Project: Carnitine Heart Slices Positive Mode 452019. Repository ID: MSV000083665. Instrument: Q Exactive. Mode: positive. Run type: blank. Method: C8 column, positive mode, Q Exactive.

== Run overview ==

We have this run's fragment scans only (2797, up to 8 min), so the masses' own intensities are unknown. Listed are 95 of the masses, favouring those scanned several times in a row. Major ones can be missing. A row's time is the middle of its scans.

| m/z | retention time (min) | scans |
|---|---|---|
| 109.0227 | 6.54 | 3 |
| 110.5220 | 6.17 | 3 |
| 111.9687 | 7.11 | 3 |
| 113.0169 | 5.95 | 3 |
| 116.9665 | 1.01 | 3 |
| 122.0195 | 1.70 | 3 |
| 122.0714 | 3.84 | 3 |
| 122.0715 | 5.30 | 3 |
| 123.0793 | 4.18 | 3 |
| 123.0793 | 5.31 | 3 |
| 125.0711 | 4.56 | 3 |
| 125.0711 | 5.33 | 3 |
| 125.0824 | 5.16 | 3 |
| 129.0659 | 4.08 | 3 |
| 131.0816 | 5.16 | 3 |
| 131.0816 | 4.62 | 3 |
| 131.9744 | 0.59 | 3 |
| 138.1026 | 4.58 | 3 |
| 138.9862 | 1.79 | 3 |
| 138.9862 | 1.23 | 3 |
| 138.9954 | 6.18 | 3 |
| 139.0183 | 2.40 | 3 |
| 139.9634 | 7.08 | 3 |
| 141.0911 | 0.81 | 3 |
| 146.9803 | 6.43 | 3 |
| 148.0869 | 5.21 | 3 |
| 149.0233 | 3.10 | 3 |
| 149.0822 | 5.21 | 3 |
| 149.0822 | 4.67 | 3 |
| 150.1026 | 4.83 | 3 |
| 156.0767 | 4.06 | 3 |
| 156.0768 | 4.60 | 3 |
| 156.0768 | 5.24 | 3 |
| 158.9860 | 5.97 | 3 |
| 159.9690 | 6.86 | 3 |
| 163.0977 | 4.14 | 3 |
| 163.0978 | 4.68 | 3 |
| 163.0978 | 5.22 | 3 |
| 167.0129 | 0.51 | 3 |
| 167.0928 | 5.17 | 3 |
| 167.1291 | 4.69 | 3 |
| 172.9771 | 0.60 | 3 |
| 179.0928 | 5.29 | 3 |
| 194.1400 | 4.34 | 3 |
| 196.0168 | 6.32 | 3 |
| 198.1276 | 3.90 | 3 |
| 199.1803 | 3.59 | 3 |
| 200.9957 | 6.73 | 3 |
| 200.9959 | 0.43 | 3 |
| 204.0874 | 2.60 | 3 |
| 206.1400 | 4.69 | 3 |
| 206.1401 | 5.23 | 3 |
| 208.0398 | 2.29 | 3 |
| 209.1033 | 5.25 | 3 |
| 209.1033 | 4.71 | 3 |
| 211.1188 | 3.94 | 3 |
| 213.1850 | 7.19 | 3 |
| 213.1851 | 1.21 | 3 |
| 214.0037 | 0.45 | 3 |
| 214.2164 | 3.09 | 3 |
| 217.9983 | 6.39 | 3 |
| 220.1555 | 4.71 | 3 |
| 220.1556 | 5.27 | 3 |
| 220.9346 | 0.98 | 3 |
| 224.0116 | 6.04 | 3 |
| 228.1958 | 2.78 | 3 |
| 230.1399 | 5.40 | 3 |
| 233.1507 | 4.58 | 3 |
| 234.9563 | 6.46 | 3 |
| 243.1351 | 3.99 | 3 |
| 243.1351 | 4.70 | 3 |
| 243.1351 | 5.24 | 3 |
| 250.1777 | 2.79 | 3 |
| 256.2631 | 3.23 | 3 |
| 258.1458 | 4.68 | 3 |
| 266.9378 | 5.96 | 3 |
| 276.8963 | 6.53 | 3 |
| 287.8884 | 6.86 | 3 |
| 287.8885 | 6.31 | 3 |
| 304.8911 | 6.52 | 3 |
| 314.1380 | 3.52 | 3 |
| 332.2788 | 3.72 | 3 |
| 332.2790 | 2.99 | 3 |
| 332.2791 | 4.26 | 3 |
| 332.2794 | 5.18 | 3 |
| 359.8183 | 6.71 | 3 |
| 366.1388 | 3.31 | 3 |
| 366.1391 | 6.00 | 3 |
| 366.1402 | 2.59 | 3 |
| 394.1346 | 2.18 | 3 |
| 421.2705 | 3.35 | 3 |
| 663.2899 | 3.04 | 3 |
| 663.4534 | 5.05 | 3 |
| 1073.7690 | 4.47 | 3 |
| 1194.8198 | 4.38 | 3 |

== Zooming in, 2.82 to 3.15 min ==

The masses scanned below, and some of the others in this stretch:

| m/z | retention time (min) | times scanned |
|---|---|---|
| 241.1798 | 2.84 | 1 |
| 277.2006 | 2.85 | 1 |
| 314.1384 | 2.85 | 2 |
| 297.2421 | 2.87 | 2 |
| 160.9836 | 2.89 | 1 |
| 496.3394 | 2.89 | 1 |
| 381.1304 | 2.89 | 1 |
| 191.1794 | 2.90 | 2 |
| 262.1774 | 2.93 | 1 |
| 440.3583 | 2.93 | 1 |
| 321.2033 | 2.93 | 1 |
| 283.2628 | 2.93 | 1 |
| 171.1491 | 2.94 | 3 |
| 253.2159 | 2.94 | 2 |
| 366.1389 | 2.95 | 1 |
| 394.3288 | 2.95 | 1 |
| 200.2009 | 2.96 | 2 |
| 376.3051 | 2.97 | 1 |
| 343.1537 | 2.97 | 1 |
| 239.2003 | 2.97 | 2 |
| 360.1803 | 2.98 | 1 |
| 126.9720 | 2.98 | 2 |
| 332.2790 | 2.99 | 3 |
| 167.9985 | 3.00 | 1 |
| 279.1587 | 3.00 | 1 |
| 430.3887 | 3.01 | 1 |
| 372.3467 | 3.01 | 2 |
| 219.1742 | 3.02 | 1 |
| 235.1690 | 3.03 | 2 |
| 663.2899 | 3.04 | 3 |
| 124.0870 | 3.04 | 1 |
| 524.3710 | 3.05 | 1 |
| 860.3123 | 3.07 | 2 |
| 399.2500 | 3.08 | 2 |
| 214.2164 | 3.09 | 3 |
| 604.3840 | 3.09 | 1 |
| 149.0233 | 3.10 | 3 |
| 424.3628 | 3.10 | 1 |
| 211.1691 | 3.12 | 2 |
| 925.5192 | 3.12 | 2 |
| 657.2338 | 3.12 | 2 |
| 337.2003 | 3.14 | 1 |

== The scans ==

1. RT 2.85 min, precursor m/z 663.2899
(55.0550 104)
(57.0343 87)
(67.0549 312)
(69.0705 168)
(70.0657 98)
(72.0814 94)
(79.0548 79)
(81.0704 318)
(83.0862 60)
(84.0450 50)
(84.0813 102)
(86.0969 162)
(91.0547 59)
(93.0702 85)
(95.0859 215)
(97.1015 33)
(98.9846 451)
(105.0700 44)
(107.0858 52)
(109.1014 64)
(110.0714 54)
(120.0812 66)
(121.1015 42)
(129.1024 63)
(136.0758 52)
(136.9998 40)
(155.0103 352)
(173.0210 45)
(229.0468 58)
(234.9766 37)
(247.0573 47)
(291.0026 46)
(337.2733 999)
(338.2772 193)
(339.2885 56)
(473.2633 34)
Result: By mass alone: 136.0758 C8H10NO+, 129.1024 C6H13N2O+, 120.0812 C8H10N+, 110.0714 C5H8N3+, 109.1014 C8H13+, 107.0858 C8H11+, 95.0859 C7H11+, 93.0702 C7H9+, 91.0547 C7H7+, 86.0969 C5H12N+, 84.0813 C5H10N+, 84.0450 C4H6NO+, 83.0862 C6H11+, 81.0704 C6H9+, 79.0548 C6H7+, 72.0814 C4H10N+, 70.0657 C4H8N+, 69.0705 C5H9+, 67.0549 C5H7+, 57.0343 C3H5O+, 55.0550 C4H7+. Possible markers: 86.0969 (leucine or isoleucine immonium). No confident formula. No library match.

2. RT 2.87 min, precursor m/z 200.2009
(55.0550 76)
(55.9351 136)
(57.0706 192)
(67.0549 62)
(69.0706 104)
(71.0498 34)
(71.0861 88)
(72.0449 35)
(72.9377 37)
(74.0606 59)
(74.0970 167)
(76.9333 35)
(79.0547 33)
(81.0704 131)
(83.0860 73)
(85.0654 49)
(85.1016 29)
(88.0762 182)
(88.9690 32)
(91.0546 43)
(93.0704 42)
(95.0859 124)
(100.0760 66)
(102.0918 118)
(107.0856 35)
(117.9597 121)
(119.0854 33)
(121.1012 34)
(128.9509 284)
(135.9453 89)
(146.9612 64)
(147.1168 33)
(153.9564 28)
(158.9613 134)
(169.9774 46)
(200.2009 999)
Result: Ion formula C12H26NO+; adduct and structure open. (p = 1.00).
Peak formulas, by exact mass: m/z 200.2009 C12H26NO+ precursor; m/z 107.0856 C8H11+; m/z 102.0918 C5H12NO+; m/z 100.0760 C5H10NO+; m/z 95.0859 C7H11+; m/z 93.0704 C7H9+; m/z 88.0762 C4H10NO+; m/z 85.1016 C6H13+; m/z 85.0654 C5H9O+; m/z 83.0860 C6H11+; m/z 81.0704 C6H9+; m/z 79.0547 C6H7+; m/z 74.0970 C4H12N+; m/z 74.0606 C3H8NO+; m/z 72.0449 C3H6NO+; m/z 71.0861 C5H11+; m/z 71.0498 C4H7O+; m/z 69.0706 C5H9+; m/z 67.0549 C5H7+; m/z 57.0706 C4H9+; m/z 55.0550 C4H7+

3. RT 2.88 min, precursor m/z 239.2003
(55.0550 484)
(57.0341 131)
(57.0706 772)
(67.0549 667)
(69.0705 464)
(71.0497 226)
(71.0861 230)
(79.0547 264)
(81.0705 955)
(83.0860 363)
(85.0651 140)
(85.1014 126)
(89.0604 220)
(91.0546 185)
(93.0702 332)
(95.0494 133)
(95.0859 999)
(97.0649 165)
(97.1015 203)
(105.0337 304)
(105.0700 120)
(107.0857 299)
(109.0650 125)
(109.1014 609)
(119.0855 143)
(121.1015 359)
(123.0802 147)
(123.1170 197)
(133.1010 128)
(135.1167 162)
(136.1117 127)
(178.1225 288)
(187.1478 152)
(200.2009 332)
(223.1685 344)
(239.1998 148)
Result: C15H27O2+; most likely C15H26O2 as [M+H]+. No structure assigned. (p = 0.92).
Peak formulas, by exact mass: m/z 239.1998 C15H27O2+ precursor; m/z 187.1478 C14H19+; m/z 135.1167 C10H15+; m/z 123.1170 C9H15+; m/z 123.0802 C8H11O+; m/z 121.1015 C9H13+; m/z 119.0855 C9H11+; m/z 109.1014 C8H13+; m/z 109.0650 C7H9O+; m/z 107.0857 C8H11+; m/z 105.0700 C8H9+; m/z 97.1015 C7H13+; m/z 97.0649 C6H9O+; m/z 95.0859 C7H11+; m/z 95.0494 C6H7O+; m/z 93.0702 C7H9+; m/z 91.0546 C7H7+; m/z 85.1014 C6H13+; m/z 85.0651 C5H9O+; m/z 83.0860 C6H11+; m/z 81.0705 C6H9+; m/z 79.0547 C6H7+; m/z 71.0861 C5H11+; m/z 71.0497 C4H7O+; m/z 69.0705 C5H9+; m/z 67.0549 C5H7+; m/z 57.0706 C4H9+; m/z 57.0341 C3H5O+; m/z 55.0550 C4H7+

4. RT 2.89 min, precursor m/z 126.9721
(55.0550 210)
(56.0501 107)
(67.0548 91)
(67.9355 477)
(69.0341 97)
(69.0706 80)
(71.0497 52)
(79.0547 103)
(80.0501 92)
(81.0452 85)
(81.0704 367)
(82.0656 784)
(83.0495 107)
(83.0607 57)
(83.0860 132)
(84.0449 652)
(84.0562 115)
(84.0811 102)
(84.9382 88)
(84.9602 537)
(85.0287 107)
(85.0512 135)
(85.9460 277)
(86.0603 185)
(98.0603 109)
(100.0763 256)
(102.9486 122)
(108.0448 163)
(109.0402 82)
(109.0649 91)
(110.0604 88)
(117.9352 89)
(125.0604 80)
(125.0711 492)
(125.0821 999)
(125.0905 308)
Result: No confident formula. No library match.

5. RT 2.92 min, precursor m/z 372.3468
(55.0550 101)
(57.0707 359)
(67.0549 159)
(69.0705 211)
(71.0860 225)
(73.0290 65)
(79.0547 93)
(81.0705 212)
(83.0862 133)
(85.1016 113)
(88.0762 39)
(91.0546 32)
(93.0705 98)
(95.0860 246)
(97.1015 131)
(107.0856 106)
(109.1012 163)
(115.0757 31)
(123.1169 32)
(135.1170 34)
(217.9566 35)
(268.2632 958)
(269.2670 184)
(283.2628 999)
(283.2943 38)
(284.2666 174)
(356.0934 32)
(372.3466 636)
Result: Ion formula C22H46NO3+; adduct and structure open. (p = 0.95).
Peak formulas, by exact mass: m/z 372.3466 C22H46NO3+ precursor; m/z 283.2628 C18H35O2+; m/z 268.2632 C17H34NO+; m/z 109.1012 C8H13+; m/z 107.0856 C8H11+; m/z 97.1015 C7H13+; m/z 95.0860 C7H11+; m/z 93.0705 C7H9+; m/z 85.1016 C6H13+; m/z 83.0862 C6H11+; m/z 81.0705 C6H9+; m/z 79.0547 C6H7+; m/z 73.0290 C3H5O2+; m/z 71.0860 C5H11+; m/z 69.0705 C5H9+; m/z 67.0549 C5H7+; m/z 57.0707 C4H9+; m/z 55.0550 C4H7+

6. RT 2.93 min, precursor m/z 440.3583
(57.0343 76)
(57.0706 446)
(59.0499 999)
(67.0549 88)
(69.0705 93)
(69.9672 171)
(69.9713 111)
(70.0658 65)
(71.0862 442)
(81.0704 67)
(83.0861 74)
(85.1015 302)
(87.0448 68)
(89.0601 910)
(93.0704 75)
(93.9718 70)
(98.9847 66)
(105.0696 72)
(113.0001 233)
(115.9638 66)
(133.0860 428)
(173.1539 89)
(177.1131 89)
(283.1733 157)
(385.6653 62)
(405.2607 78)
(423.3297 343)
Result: C22H50NO7+; most likely C22H46O7 as [M+NH4]+. No structure assigned. (p = 0.95). Likely class: Organooxygen compounds.
Peak formulas, by exact mass: m/z 177.1131 C8H17O4+; m/z 173.1539 C10H21O2+; m/z 133.0860 C6H13O3+; m/z 105.0696 C8H9+; m/z 93.0704 C7H9+; m/z 89.0601 C4H9O2+; m/z 87.0448 C4H7O2+; m/z 85.1015 C6H13+; m/z 83.0861 C6H11+; m/z 81.0704 C6H9+; m/z 71.0862 C5H11+; m/z 69.0705 C5H9+; m/z 67.0549 C5H7+; m/z 59.0499 C3H7O+; m/z 57.0706 C4H9+; m/z 57.0343 C3H5O+
Candidates for C22H46O7 [M+NH4]+, with the chance of each: CCCCCCCCCCOCCOCCOCCOCCOCCOCCO (44%); CC(C)CCCCCCCOCCOCCOCCOCCOCCOCCO (7%); other (49%)

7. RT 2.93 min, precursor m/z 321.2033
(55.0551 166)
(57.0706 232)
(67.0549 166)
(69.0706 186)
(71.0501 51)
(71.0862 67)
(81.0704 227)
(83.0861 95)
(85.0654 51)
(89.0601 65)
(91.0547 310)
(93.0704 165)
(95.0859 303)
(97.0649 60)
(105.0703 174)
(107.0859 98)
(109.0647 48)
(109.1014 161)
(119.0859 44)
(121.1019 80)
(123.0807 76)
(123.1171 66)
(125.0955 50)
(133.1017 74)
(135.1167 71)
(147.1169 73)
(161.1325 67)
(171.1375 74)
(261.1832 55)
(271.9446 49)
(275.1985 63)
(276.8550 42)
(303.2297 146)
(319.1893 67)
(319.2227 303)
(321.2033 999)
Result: Tentative composition C17H30NaO4+. Another ion of the same compound would help confirm this. (p = 0.88).
Peak formulas, by exact mass: m/z 321.2033 C17H30NaO4+ precursor; m/z 275.1985 C16H28NaO2+; m/z 261.1832 C15H26NaO2+; m/z 171.1375 C10H19O2+; m/z 161.1325 C12H17+; m/z 147.1169 C11H15+; m/z 135.1167 C10H15+; m/z 133.1017 C10H13+; m/z 125.0955 C8H13O+; m/z 123.1171 C9H15+; m/z 123.0807 C8H11O+; m/z 121.1019 C9H13+; m/z 119.0859 C9H11+; m/z 109.1014 C8H13+; m/z 109.0647 C7H9O+; m/z 107.0859 C8H11+; m/z 105.0703 C8H9+; m/z 97.0649 C6H9O+; m/z 95.0859 C7H11+; m/z 93.0704 C7H9+; m/z 91.0547 C7H7+; m/z 85.0654 C5H9O+; m/z 83.0861 C6H11+; m/z 81.0704 C6H9+; m/z 71.0862 C5H11+; m/z 71.0501 C4H7O+; m/z 69.0706 C5H9+; m/z 67.0549 C5H7+; m/z 57.0706 C4H9+; m/z 55.0551 C4H7+

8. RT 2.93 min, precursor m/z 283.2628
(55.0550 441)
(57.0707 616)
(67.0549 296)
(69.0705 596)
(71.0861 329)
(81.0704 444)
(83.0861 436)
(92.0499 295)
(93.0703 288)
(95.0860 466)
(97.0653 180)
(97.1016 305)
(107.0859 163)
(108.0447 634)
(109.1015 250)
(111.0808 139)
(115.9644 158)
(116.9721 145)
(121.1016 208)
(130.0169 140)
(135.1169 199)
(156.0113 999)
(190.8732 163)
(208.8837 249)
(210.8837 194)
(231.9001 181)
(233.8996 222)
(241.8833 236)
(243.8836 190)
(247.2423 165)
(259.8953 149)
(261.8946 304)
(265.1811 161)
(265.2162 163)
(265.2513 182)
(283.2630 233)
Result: Ion formula C18H35O2+; adduct and structure open. (p = 1.00).
Peak formulas, by exact mass: m/z 283.2630 C18H35O2+ precursor; m/z 247.2423 C18H31+; m/z 135.1169 C10H15+; m/z 121.1016 C9H13+; m/z 111.0808 C7H11O+; m/z 109.1015 C8H13+; m/z 107.0859 C8H11+; m/z 97.1016 C7H13+; m/z 97.0653 C6H9O+; m/z 95.0860 C7H11+; m/z 93.0703 C7H9+; m/z 83.0861 C6H11+; m/z 81.0704 C6H9+; m/z 71.0861 C5H11+; m/z 69.0705 C5H9+; m/z 67.0549 C5H7+; m/z 57.0707 C4H9+; m/z 55.0550 C4H7+

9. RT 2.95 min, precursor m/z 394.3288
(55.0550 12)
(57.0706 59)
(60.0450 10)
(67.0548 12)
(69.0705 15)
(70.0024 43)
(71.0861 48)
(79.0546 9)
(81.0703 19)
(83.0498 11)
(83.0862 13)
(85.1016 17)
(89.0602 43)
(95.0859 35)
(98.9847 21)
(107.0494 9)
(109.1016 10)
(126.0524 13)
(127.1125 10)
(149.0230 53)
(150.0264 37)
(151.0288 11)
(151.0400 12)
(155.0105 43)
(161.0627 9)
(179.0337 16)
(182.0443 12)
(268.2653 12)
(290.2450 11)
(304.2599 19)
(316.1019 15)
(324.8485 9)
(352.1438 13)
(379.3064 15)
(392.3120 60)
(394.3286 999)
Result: Ion formula C22H45NNaO3+; adduct and structure open. Another ion of the same compound would help confirm this. (p = 0.92).
Peak formulas, by exact mass: m/z 394.3286 C22H45NNaO3+ precursor; m/z 290.2450 C17H33NNaO+; m/z 127.1125 C8H15O+; m/z 126.0524 C4H9NNaO2+; m/z 109.1016 C8H13+; m/z 107.0494 C7H7O+; m/z 95.0859 C7H11+; m/z 85.1016 C6H13+; m/z 83.0862 C6H11+; m/z 83.0498 C5H7O+; m/z 81.0703 C6H9+; m/z 79.0546 C6H7+; m/z 71.0861 C5H11+; m/z 69.0705 C5H9+; m/z 67.0548 C5H7+; m/z 60.0450 C2H6NO+; m/z 57.0706 C4H9+; m/z 55.0550 C4H7+

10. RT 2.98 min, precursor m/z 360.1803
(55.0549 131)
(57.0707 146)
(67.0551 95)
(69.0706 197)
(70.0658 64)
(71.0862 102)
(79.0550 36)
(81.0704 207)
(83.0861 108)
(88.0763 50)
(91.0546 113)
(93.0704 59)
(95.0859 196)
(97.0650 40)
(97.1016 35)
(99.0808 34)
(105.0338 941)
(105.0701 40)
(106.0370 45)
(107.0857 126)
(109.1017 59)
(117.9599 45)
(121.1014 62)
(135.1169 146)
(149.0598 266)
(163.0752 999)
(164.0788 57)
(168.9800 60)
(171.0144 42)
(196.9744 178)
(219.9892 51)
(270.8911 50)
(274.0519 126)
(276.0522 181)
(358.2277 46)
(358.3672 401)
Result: [M+NH4]+ of C20H22O5; probably Di(propylene glycol) dibenzoate, CC(COCC(C)OC(=O)c1ccccc1)OC(=O)c1ccccc1 or a near isomer. (p = 0.82). Likely class: Benzene and substituted derivatives.
Peak formulas, by exact mass: m/z 163.0752 C10H11O2+; m/z 149.0598 C9H9O2+; m/z 135.1169 C10H15+; m/z 121.1014 C9H13+; m/z 109.1017 C8H13+; m/z 107.0857 C8H11+; m/z 105.0338 C7H5O+; m/z 95.0859 C7H11+; m/z 93.0704 C7H9+; m/z 91.0546 C7H7+; m/z 83.0861 C6H11+; m/z 81.0704 C6H9+; m/z 71.0862 C5H11+; m/z 69.0706 C5H9+; m/z 67.0551 C5H7+; m/z 57.0707 C4H9+; m/z 55.0549 C4H7+
Candidates for C20H22O5 [M+NH4]+, with the chance of each: Di(propylene glycol) dibenzoate, CC(COCC(C)OC(=O)c1ccccc1)OC(=O)c1ccccc1 (45%); 2-(2-benzoyloxypropoxy)propyl benzoate, CC(COC(=O)c1ccccc1)OCC(C)OC(=O)c1ccccc1 (18%); 2-(1-benzoyloxypropan-2-yloxy)propyl benzoate, CC(COC(=O)c1ccccc1)OC(C)COC(=O)c1ccccc1 (7%); 3-(3-benzoyloxypropoxy)propyl benzoate, O=C(OCCCOCCCOC(=O)c1ccccc1)c1ccccc1 (7%); 3-(2-benzoyloxypropoxy)propyl benzoate, CC(COCCCOC(=O)c1ccccc1)OC(=O)c1ccccc1 (4%); other (19%)

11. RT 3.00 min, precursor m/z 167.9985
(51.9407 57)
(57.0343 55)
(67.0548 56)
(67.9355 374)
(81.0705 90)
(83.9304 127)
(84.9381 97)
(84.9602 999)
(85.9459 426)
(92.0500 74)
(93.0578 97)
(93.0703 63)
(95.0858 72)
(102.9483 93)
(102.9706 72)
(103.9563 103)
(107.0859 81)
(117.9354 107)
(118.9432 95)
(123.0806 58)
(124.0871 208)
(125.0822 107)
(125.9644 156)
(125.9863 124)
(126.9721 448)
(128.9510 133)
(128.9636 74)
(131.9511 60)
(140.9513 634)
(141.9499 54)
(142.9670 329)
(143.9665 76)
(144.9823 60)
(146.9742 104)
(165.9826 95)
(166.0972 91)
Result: Reads as inorganic or metal-containing ion. (p = 0.80)

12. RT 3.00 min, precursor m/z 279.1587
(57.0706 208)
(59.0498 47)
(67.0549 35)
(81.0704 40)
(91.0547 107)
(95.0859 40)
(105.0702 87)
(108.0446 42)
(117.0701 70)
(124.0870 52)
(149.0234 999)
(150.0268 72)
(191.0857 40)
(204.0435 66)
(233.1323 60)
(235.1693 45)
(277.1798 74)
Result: Ion formula C16H23O4+; adduct and structure open. (p = 1.00). Likely class: Benzene and substituted derivatives.
Peak formulas, by exact mass: m/z 235.1693 C15H23O2+; m/z 149.0234 C8H5O3+; m/z 117.0701 C9H9+; m/z 105.0702 C8H9+; m/z 91.0547 C7H7+; m/z 59.0498 C3H7O+; m/z 57.0706 C4H9+
Candidates for C16H22O4 [M+H]+, with the chance of each: Dibutyl phthalate, CCCCOC(=O)c1ccccc1C(=O)OCCCC (15%); O=C1CCC2(CC1)OOC1(O2)C2CC3CC(C2)CC1C3 (13%); Diisobutyl phthalate, CC(C)COC(=O)c1ccccc1C(=O)OCC(C)C (10%); Butyl isobutyl phthalate, CCCCOC(=O)c1ccccc1C(=O)OCC(C)C (3%); other (59%)

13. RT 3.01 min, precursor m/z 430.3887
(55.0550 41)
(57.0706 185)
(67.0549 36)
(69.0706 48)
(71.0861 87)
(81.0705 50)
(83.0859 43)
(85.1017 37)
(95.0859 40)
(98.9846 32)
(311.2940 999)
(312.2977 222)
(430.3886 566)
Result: Ion formula C25H52NO4+; adduct and structure open. (p = 0.93). Likely class: Fatty Acyls.
Peak formulas, by exact mass: m/z 430.3886 C25H52NO4+ precursor; m/z 311.2940 C20H39O2+; m/z 95.0859 C7H11+; m/z 83.0859 C6H11+; m/z 81.0705 C6H9+; m/z 71.0861 C5H11+; m/z 69.0706 C5H9+; m/z 57.0706 C4H9+; m/z 55.0550 C4H7+

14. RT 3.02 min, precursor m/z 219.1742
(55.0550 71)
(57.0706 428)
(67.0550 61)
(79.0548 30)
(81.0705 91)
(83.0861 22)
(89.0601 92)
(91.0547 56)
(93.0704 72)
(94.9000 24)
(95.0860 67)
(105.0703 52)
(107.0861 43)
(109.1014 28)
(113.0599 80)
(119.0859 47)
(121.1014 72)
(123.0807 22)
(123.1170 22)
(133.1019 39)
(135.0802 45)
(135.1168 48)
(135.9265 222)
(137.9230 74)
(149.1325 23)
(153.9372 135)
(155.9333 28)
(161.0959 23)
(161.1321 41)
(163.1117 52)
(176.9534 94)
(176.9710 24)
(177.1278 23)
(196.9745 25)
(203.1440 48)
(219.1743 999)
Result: Ion formula C15H23O+; adduct and structure open. (p = 1.00).
Peak formulas, by exact mass: m/z 219.1743 C15H23O+ precursor; m/z 203.1440 C14H19O+; m/z 177.1278 C12H17O+; m/z 163.1117 C11H15O+; m/z 161.1321 C12H17+; m/z 161.0959 C11H13O+; m/z 149.1325 C11H17+; m/z 135.1168 C10H15+; m/z 135.0802 C9H11O+; m/z 133.1019 C10H13+; m/z 123.1170 C9H15+; m/z 123.0807 C8H11O+; m/z 121.1014 C9H13+; m/z 119.0859 C9H11+; m/z 109.1014 C8H13+; m/z 107.0861 C8H11+; m/z 105.0703 C8H9+; m/z 95.0860 C7H11+; m/z 93.0704 C7H9+; m/z 91.0547 C7H7+; m/z 83.0861 C6H11+; m/z 81.0705 C6H9+; m/z 79.0548 C6H7+; m/z 67.0550 C5H7+; m/z 57.0706 C4H9+; m/z 55.0550 C4H7+

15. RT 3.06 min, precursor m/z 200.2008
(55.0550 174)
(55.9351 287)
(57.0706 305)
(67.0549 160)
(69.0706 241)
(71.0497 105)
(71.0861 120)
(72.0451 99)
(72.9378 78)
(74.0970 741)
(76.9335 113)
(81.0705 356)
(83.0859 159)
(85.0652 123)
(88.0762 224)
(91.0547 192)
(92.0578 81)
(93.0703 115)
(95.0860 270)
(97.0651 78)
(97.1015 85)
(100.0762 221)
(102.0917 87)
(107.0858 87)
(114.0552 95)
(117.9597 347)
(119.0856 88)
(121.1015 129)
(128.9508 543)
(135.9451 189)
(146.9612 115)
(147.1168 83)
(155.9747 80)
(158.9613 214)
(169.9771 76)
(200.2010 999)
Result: Tentative composition C12H26NO+. (p = 0.84).
Peak formulas, by exact mass: m/z 200.2010 C12H26NO+ precursor; m/z 107.0858 C8H11+; m/z 102.0917 C5H12NO+; m/z 100.0762 C5H10NO+; m/z 97.1015 C7H13+; m/z 97.0651 C6H9O+; m/z 95.0860 C7H11+; m/z 93.0703 C7H9+; m/z 88.0762 C4H10NO+; m/z 85.0652 C5H9O+; m/z 83.0859 C6H11+; m/z 81.0705 C6H9+; m/z 74.0970 C4H12N+; m/z 72.0451 C3H6NO+; m/z 71.0861 C5H11+; m/z 71.0497 C4H7O+; m/z 69.0706 C5H9+; m/z 67.0549 C5H7+; m/z 57.0706 C4H9+; m/z 55.0550 C4H7+
Candidates for C12H25NO [M+H]+, with the chance of each: Dodecanamide, CCCCCCCCCCCC(N)=O (10%); other (90%)

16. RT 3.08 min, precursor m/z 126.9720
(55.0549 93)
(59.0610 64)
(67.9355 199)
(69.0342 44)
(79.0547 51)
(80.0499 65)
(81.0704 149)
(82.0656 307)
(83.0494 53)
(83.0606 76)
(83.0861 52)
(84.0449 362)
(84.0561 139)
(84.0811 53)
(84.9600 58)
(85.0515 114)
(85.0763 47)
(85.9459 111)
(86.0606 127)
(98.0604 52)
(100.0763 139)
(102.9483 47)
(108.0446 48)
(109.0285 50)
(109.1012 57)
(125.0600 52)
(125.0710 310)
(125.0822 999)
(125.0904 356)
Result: No confident formula. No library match.

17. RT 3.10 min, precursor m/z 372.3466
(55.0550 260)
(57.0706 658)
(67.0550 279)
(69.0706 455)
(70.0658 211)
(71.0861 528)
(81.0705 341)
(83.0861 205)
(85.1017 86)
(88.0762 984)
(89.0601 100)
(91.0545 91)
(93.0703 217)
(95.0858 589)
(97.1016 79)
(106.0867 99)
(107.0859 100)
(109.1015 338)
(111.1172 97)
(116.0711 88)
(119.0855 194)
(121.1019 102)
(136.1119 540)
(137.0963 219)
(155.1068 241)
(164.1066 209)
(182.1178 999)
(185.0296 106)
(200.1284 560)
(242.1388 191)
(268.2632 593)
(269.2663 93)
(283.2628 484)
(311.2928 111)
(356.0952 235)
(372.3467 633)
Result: Tentative composition C22H46NO3+. (p = 0.71).
Peak formulas, by exact mass: m/z 372.3467 C22H46NO3+ precursor; m/z 283.2628 C18H35O2+; m/z 268.2632 C17H34NO+; m/z 155.1068 C9H15O2+; m/z 137.0963 C9H13O+; m/z 136.1119 C9H14N+; m/z 121.1019 C9H13+; m/z 119.0855 C9H11+; m/z 116.0711 C5H10NO2+; m/z 111.1172 C8H15+; m/z 109.1015 C8H13+; m/z 107.0859 C8H11+; m/z 106.0867 C4H12NO2+; m/z 97.1016 C7H13+; m/z 95.0858 C7H11+; m/z 93.0703 C7H9+; m/z 91.0545 C7H7+; m/z 88.0762 C4H10NO+; m/z 85.1017 C6H13+; m/z 83.0861 C6H11+; m/z 81.0705 C6H9+; m/z 71.0861 C5H11+; m/z 70.0658 C4H8N+; m/z 69.0706 C5H9+; m/z 67.0550 C5H7+; m/z 57.0706 C4H9+; m/z 55.0550 C4H7+

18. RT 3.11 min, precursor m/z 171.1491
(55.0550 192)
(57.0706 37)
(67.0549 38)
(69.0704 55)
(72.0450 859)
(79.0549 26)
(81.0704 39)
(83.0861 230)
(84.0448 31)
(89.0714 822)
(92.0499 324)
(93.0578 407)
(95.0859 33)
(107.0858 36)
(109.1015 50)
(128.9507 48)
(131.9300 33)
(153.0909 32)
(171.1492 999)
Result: C9H19N2O+; most likely C9H18N2O as [M+H]+. No structure assigned. (p = 0.88).
Peak formulas, by exact mass: m/z 171.1492 C9H19N2O+ precursor; m/z 109.1015 C8H13+; m/z 107.0858 C8H11+; m/z 93.0578 C6H7N+•; m/z 92.0499 C6H6N+; m/z 89.0714 C3H9N2O+; m/z 83.0861 C6H11+; m/z 81.0704 C6H9+; m/z 72.0450 C3H6NO+; m/z 69.0704 C5H9+; m/z 67.0549 C5H7+; m/z 57.0706 C4H9+; m/z 55.0550 C4H7+
Candidates for C9H18N2O [M+H]+, with the chance of each: 3-Cyclohexyl-1,1-dimethylurea, CN(C)C(=O)NC1CCCCC1 (35%); other (65%)

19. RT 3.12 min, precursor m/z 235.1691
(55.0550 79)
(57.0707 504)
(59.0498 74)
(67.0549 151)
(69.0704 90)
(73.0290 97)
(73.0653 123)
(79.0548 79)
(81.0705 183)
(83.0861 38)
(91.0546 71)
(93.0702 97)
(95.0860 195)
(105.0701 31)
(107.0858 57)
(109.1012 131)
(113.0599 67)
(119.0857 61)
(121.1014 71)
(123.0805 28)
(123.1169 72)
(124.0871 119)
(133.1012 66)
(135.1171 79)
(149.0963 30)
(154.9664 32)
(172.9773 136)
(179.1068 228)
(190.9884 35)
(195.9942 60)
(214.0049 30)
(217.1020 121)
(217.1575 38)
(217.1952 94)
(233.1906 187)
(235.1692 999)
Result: C15H23O2+; most likely C15H22O2 as [M+H]+. No structure assigned. (p = 0.85).
Peak formulas, by exact mass: m/z 235.1692 C15H23O2+ precursor; m/z 179.1068 C11H15O2+; m/z 149.0963 C10H13O+; m/z 135.1171 C10H15+; m/z 133.1012 C10H13+; m/z 123.1169 C9H15+; m/z 123.0805 C8H11O+; m/z 121.1014 C9H13+; m/z 119.0857 C9H11+; m/z 113.0599 C6H9O2+; m/z 109.1012 C8H13+; m/z 107.0858 C8H11+; m/z 105.0701 C8H9+; m/z 95.0860 C7H11+; m/z 93.0702 C7H9+; m/z 91.0546 C7H7+; m/z 83.0861 C6H11+; m/z 81.0705 C6H9+; m/z 79.0548 C6H7+; m/z 73.0653 C4H9O+; m/z 73.0290 C3H5O2+; m/z 69.0704 C5H9+; m/z 67.0549 C5H7+; m/z 59.0498 C3H7O+; m/z 57.0707 C4H9+; m/z 55.0550 C4H7+
Candidates for C15H22O2 [M+H]+, with the chance of each: 3,5-Ditert-butyl-4-hydroxybenzaldehyde, CC(C)(C)c1cc(C=O)cc(C(C)(C)C)c1O (16%); 3,5-Di-tert-butylsalicylaldehyde, CC(C)(C)c1cc(C=O)c(O)c(C(C)(C)C)c1 (4%); other (80%)

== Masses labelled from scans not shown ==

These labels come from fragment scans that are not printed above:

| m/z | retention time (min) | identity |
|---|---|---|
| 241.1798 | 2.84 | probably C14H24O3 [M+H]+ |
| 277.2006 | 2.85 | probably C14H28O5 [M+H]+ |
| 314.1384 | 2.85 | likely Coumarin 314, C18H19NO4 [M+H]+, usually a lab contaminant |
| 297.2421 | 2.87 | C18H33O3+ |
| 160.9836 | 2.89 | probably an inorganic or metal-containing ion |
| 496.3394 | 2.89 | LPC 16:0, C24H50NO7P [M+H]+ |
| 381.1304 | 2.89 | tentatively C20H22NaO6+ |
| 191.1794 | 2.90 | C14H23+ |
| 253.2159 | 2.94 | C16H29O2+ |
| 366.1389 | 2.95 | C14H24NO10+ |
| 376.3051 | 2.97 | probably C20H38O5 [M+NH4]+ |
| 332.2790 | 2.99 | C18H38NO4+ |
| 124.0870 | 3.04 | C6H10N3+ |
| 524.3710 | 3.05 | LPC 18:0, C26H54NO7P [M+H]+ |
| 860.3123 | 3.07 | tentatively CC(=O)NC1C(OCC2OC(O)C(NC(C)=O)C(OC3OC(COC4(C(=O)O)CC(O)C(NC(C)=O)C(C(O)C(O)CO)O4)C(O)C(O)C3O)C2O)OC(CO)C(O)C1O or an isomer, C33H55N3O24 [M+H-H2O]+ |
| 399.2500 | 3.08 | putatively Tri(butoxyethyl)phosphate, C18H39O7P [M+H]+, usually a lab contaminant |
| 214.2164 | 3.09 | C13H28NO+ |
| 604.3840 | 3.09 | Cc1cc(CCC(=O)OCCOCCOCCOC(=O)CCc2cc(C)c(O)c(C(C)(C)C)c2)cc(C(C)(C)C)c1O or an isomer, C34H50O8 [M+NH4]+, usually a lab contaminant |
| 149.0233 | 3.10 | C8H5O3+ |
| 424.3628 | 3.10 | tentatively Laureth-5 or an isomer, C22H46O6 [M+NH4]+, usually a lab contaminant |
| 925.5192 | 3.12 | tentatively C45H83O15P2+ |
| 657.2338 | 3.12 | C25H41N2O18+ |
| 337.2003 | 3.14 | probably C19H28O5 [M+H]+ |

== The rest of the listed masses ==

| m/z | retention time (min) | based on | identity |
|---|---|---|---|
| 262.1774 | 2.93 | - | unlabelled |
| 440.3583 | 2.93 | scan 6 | probably C22H46O7 [M+NH4]+ |
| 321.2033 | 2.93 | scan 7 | tentatively C17H30NaO4+ |
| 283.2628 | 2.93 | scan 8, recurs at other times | C18H35O2+ (perhaps background, or a peak's tail) |
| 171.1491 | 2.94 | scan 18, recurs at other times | probably C9H18N2O [M+H]+ (perhaps background, or a peak's tail) |
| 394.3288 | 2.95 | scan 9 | probably C22H45NNaO3+ |
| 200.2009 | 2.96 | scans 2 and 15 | C12H26NO+ |
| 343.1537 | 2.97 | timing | probably [M+H]+ of the molecule that gives 360.1803 (likely Di(propylene glycol) dibenzoate or an isomer), usually a lab contaminant |
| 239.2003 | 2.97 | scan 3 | probably C15H26O2 [M+H]+ |
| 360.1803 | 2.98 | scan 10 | likely Di(propylene glycol) dibenzoate or an isomer, C20H22O5 [M+NH4]+, usually a lab contaminant |
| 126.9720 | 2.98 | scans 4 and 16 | unlabelled |
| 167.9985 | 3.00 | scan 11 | probably an inorganic or metal-containing ion |
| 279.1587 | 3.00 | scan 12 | C16H23O4+ |
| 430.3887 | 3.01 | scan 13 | C25H52NO4+ |
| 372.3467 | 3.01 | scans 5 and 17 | C22H46NO3+ |
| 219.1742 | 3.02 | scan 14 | C15H23O+ |
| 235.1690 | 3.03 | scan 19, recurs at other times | probably C15H22O2 [M+H]+ (perhaps background, or a peak's tail) |
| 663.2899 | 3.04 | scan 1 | unlabelled |
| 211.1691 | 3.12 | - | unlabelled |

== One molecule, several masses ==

- At 2.98 min, 2 masses probably come from one molecule, likely Di(propylene glycol) dibenzoate or an isomer (C20H22O5), usually a lab contaminant: 360.1803 [M+NH4]+ and 343.1537 [M+H]+.